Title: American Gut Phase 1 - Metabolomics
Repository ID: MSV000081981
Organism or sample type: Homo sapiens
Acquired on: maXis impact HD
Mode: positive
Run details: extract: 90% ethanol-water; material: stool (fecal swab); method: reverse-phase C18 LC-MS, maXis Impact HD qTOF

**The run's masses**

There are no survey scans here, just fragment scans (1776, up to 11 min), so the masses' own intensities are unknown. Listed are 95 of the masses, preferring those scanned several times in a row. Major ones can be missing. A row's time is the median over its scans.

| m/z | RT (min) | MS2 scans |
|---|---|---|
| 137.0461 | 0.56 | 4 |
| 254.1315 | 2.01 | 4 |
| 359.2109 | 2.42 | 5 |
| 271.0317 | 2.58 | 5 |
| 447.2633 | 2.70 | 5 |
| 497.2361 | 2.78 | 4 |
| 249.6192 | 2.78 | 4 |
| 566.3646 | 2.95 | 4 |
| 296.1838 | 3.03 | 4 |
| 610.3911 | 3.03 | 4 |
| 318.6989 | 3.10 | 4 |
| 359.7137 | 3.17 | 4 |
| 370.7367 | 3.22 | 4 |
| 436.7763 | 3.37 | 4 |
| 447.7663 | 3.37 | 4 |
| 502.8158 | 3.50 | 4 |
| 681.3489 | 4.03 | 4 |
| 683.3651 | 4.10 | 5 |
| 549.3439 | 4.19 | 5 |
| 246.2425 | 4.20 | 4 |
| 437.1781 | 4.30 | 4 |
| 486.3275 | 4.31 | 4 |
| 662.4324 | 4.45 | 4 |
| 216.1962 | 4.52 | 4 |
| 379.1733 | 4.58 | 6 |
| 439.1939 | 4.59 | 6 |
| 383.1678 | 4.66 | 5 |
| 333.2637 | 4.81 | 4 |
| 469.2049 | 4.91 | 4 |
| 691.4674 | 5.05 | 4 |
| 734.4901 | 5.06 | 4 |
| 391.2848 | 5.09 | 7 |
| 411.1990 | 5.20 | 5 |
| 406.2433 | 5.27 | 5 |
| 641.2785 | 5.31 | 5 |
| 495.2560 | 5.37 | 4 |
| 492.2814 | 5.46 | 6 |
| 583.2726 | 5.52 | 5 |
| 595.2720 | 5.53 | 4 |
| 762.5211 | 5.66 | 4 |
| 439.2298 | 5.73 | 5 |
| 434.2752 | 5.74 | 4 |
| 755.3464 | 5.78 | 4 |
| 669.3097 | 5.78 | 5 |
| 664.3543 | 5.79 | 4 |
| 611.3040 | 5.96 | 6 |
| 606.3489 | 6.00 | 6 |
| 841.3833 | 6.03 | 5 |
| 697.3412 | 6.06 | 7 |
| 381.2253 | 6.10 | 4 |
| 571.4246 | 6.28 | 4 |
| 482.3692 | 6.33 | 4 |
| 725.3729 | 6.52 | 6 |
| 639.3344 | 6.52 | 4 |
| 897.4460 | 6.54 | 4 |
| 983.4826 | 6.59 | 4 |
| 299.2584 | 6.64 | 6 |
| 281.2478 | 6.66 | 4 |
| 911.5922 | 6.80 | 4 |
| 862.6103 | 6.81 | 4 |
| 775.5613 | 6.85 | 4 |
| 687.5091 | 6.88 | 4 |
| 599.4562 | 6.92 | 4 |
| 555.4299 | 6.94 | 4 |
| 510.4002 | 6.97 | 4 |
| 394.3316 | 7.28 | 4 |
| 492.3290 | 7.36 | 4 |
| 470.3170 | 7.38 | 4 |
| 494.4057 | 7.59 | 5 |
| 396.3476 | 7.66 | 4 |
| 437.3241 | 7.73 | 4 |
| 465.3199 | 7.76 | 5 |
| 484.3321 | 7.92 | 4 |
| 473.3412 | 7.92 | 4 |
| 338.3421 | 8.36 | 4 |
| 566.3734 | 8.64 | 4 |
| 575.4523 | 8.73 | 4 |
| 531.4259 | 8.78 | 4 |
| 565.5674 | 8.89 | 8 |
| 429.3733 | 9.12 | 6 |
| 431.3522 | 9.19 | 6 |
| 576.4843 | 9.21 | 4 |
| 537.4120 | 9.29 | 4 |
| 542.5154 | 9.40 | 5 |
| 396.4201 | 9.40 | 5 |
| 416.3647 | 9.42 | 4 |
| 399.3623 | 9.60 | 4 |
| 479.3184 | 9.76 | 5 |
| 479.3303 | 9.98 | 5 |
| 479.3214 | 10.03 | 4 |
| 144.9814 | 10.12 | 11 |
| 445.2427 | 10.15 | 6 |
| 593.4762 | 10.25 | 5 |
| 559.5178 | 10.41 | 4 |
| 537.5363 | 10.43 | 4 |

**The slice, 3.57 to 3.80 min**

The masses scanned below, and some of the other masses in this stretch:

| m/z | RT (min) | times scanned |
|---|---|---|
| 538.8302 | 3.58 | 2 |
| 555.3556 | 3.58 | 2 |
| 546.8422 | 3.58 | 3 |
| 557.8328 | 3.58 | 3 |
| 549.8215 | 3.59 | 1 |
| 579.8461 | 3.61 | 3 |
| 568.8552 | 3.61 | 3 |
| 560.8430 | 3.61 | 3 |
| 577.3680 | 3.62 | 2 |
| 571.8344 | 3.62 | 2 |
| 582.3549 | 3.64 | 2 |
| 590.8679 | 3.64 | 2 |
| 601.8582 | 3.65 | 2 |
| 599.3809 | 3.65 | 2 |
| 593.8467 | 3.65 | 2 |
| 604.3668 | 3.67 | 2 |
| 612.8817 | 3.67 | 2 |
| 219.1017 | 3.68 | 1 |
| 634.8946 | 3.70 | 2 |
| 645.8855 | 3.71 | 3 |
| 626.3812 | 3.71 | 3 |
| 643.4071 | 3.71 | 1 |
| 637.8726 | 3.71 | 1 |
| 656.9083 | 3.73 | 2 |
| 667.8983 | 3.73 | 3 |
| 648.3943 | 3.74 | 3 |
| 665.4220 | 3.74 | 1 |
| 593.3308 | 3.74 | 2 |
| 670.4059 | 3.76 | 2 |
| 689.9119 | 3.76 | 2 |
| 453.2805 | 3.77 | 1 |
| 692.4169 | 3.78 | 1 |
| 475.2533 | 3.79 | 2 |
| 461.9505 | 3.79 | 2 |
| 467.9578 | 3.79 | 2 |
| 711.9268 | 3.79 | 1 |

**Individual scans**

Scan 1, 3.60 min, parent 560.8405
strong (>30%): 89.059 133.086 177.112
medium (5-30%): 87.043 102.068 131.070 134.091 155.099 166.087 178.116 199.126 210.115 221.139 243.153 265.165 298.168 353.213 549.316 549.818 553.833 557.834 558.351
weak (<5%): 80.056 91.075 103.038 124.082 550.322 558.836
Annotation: Fragments with one fitting formula: 89.059 C4H9O2+, 87.043 C4H7O2+. Commonly read as 89.059 (polyethylene glycol unit), though other structures fit. No confident formula. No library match.

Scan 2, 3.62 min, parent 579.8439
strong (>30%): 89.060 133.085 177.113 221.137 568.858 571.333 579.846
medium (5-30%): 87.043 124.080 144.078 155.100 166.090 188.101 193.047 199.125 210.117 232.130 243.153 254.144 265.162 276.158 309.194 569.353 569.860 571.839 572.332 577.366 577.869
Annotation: Fragments with one fitting formula: 89.060 C4H9O2+, 87.043 C4H7O2+. Commonly read as 89.060 (polyethylene glycol unit), though other structures fit. No confident formula. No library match.

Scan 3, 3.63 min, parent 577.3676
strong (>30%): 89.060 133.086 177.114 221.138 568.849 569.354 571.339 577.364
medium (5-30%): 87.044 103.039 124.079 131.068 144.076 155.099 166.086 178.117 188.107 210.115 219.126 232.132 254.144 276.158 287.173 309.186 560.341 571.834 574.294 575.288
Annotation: Mass differences fit NH3 to 560.341. Fragments with one fitting formula: 144.076 C5H10N3O2+, 103.039 C4H7O3+, 89.060 C4H9O2+, 87.044 C4H7O2+. Commonly read as 89.060 (polyethylene glycol unit), though other structures fit. No confident formula. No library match.

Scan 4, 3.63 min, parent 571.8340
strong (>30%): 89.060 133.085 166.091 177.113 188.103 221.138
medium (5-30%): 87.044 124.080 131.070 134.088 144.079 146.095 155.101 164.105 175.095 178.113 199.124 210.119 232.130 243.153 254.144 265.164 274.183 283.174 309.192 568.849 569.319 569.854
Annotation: Fragments with one fitting formula: 131.070 C6H11O3+, 89.060 C4H9O2+, 87.044 C4H7O2+. Commonly read as 89.060 (polyethylene glycol unit), though other structures fit. No confident formula. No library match.

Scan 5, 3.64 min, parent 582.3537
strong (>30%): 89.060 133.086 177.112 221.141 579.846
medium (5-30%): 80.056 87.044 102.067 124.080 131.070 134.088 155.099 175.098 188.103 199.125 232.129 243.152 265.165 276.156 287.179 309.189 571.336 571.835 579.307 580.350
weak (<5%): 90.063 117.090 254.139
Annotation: Fragments with one fitting formula: 89.060 C4H9O2+, 87.044 C4H7O2+. Commonly read as 89.060 (polyethylene glycol unit), though other structures fit. No confident formula. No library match.

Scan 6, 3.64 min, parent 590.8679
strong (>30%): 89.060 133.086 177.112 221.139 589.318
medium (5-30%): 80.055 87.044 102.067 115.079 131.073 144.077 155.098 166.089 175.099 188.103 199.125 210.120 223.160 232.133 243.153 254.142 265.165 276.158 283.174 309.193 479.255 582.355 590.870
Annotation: Fragments with one fitting formula: 89.060 C4H9O2+, 87.044 C4H7O2+. Commonly read as 89.060 (polyethylene glycol unit), though other structures fit. No confident formula. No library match.

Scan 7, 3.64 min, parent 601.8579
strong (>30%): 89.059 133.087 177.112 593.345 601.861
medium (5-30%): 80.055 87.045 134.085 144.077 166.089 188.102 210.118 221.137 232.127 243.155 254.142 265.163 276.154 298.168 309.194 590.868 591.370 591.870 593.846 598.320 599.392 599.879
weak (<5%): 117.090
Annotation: Fragments with one fitting formula: 89.059 C4H9O2+. Commonly read as 89.059 (polyethylene glycol unit), though other structures fit. No confident formula. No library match.

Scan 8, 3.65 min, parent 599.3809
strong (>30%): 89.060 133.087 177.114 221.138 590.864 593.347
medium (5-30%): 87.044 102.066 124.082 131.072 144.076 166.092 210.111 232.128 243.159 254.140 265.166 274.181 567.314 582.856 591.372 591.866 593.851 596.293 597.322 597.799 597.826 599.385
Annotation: Fragments with one fitting formula: 102.066 C3H8N3O+, 89.060 C4H9O2+, 87.044 C4H7O2+. Commonly read as 89.060 (polyethylene glycol unit), though other structures fit. No confident formula. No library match.

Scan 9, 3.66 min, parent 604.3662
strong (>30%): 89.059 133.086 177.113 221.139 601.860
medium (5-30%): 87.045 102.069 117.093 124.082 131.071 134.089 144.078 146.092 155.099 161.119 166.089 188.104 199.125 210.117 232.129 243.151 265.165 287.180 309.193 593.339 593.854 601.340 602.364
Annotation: Composition C30H54NO11+; not identified further. This scan alone may not settle the call. Confidence 0.94.
Peak assignments: 287.180 = C22H23+; 265.165 = C12H25O6+; 221.139 = C10H21O5+; 131.071 = C6H11O3+; 89.059 = C4H9O2+

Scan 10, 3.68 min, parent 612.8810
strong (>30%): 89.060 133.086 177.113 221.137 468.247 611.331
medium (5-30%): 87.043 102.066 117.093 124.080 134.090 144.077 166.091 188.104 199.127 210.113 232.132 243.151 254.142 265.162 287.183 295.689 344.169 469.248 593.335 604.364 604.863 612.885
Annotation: Fragments with one fitting formula: 102.066 C3H8N3O+, 89.060 C4H9O2+, 87.043 C4H7O2+. Commonly read as 89.060 (polyethylene glycol unit), though other structures fit. No confident formula. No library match.

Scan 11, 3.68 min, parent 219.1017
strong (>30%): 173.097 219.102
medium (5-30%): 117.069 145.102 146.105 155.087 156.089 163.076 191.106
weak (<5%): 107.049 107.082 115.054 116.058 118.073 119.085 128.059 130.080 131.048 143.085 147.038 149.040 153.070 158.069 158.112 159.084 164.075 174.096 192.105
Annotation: Composition C13H15O3+; not identified further. This scan alone may not settle the call.

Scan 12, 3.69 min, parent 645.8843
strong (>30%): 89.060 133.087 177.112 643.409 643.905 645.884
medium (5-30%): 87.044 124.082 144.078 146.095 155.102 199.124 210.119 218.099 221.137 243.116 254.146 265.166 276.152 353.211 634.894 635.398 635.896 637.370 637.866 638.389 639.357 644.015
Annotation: Fragments with one fitting formula: 89.060 C4H9O2+, 87.044 C4H7O2+. Commonly read as 89.060 (polyethylene glycol unit), though other structures fit. No confident formula. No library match.

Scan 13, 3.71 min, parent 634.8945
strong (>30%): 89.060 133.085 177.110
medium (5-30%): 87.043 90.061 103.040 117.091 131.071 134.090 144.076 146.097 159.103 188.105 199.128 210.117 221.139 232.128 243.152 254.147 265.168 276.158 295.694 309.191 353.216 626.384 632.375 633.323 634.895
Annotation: Fragments with one fitting formula: 144.076 C5H10N3O2+, 131.071 C6H11O3+, 117.091 C6H13O2+, 89.060 C4H9O2+, 87.043 C4H7O2+. Commonly read as 89.060 (polyethylene glycol unit), though other structures fit. No confident formula. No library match.

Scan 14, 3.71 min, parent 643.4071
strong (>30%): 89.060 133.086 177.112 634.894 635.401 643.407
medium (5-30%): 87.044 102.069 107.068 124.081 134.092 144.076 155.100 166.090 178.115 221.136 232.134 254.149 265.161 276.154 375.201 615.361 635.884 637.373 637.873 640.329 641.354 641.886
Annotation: Tentative composition C34H59O11+. This scan alone may not settle the call.

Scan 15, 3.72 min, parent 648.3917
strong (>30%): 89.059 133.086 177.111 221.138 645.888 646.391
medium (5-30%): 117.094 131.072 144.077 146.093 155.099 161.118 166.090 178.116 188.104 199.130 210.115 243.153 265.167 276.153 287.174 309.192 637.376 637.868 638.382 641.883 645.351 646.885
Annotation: Tentative composition C32H58NO12+. This scan alone may not settle the call. Confidence 0.79.
Peak assignments: 265.167 = C15H23NO3+•; 221.138 = C10H21O5+; 161.118 = C8H17O3+; 131.072 = C9H9N+•; 89.059 = C4H9O2+

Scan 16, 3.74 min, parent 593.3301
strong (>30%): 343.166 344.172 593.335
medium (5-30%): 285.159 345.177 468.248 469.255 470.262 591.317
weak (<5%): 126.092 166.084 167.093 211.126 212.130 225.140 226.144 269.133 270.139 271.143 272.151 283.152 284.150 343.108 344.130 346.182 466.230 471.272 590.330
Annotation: Ion C33H45N4O6+, likely [M+H]+ of C33H44N4O6; structure open. Confidence 0.85. Likely class: Tetrapyrroles and derivatives.
Chance of each structure for C33H44N4O6 [M+H]+: CCC1=C(C)C(=O)NC1CC1=NC(=Cc2[nH]c(CC3NC(=O)C(CC)C3C)c(C)c2CCC(=O)O)C(CCC(=O)O)=C1C (in silico) (12%); CCC=C(C)C(Cc1[nH]c(C=C2N=C(CC3NC(=O)C(C)=C3CC)C(C)=C2CCC(=O)O)c(CCC(=O)O)c1C)NC=O (4%); none of these (84%)
Peak assignments: 593.335 = C33H45N4O6+ (precursor); 470.262 = C26H36N3O5+; 469.255 = C26H35N3O5+•; 468.248 = C26H34N3O5+; 344.172 = C19H24N2O4+•; 343.166 = C19H23N2O4+; 285.159 = C17H21N2O2+; 271.143 = C16H19N2O2+

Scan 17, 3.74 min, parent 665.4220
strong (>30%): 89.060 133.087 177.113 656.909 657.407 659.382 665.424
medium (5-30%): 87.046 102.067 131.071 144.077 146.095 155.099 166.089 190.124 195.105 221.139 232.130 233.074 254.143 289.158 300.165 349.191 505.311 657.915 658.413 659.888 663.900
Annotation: Tentative composition C32H66KO11+. This scan alone may not settle the call.

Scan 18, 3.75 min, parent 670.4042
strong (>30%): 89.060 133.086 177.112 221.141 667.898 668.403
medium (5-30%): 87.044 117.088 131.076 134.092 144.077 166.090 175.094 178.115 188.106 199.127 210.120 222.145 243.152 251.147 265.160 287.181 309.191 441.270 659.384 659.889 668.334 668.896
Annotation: Tentative composition C31H60NO14+. This scan alone may not settle the call. Confidence 0.65.
Peak assignments: 441.270 = C20H41O10+; 309.191 = C14H29O7+; 287.181 = C22H23+; 265.160 = C19H21O+; 221.141 = C13H19NO2+•; 188.106 = C12H14NO+; 89.060 = C4H9O2+; 87.044 = C4H7O2+

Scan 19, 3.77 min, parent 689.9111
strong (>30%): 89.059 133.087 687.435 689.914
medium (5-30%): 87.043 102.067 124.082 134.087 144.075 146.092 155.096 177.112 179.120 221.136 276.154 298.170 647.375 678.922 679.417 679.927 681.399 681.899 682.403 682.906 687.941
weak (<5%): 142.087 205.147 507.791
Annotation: Fragments with one fitting formula: 146.092 C5H12N3O2+, 89.059 C4H9O2+, 87.043 C4H7O2+. Commonly read as 89.059 (polyethylene glycol unit), though other structures fit. No confident formula. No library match.

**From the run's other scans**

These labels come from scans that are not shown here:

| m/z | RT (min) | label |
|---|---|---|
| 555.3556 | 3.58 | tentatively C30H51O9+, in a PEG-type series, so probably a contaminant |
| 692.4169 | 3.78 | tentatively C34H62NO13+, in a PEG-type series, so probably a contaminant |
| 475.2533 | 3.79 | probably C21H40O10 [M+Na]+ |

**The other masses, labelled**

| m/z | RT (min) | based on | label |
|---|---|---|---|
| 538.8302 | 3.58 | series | probably an ethoxylated polymer, one of a series 44.026 Da apart in neutral mass |
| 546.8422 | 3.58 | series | probably an ethoxylated polymer, one of a series 44.026 Da apart in neutral mass |
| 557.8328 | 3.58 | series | probably an ethoxylated polymer, one of a series 44.026 Da apart in neutral mass |
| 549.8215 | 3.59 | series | probably an ethoxylated polymer, one of a series 44.026 Da apart in neutral mass |
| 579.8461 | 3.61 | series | probably an ethoxylated polymer, one of a series 44.026 Da apart in neutral mass |
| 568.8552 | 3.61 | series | probably an ethoxylated polymer, one of a series 44.026 Da apart in neutral mass |
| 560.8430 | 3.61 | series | probably an ethoxylated polymer, one of a series 44.026 Da apart in neutral mass |
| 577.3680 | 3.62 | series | probably an ethoxylated polymer, one of a series 44.026 Da apart in neutral mass |
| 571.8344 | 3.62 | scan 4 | not assigned |
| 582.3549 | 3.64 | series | probably an ethoxylated polymer, one of a series 44.026 Da apart in neutral mass |
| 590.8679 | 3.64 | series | probably an ethoxylated polymer, one of a series 44.026 Da apart in neutral mass |
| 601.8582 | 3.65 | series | probably an ethoxylated polymer, one of a series 44.026 Da apart in neutral mass |
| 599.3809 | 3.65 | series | probably an ethoxylated polymer, one of a series 44.026 Da apart in neutral mass |
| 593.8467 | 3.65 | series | probably an ethoxylated polymer, one of a series 44.026 Da apart in neutral mass |
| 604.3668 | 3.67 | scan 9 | probably C30H54NO11+, in a PEG-type series, so probably a contaminant |
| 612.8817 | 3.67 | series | probably an ethoxylated polymer, one of a series 44.026 Da apart in neutral mass |
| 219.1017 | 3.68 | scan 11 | probably C13H15O3+ |
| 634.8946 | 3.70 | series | probably an ethoxylated polymer, one of a series 44.026 Da apart in neutral mass |
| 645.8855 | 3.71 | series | probably an ethoxylated polymer, one of a series 44.026 Da apart in neutral mass |
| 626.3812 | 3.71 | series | probably an ethoxylated polymer, one of a series 44.026 Da apart in neutral mass |
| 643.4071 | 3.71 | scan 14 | tentatively C34H59O11+, in a PEG-type series, so probably a contaminant |
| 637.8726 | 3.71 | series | probably an ethoxylated polymer, one of a series 44.026 Da apart in neutral mass |
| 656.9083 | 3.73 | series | probably an ethoxylated polymer, one of a series 44.026 Da apart in neutral mass |
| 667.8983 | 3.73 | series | probably an ethoxylated polymer, one of a series 44.026 Da apart in neutral mass |
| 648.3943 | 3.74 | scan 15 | tentatively C32H58NO12+, in a PEG-type series, so probably a contaminant |
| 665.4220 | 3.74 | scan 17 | tentatively C32H66KO11+ |
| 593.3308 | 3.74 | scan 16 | probably C33H44N4O6 [M+H]+ |
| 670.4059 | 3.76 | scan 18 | tentatively C31H60NO14+, in a PEG-type series, so probably a contaminant |
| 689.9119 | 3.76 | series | probably an ethoxylated polymer, one of a series 44.026 Da apart in neutral mass |
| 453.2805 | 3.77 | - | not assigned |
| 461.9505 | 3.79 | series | probably an ethoxylated polymer, one of a series 44.026 Da apart in neutral mass |
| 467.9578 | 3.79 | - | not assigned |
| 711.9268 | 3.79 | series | probably an ethoxylated polymer, one of a series 44.026 Da apart in neutral mass |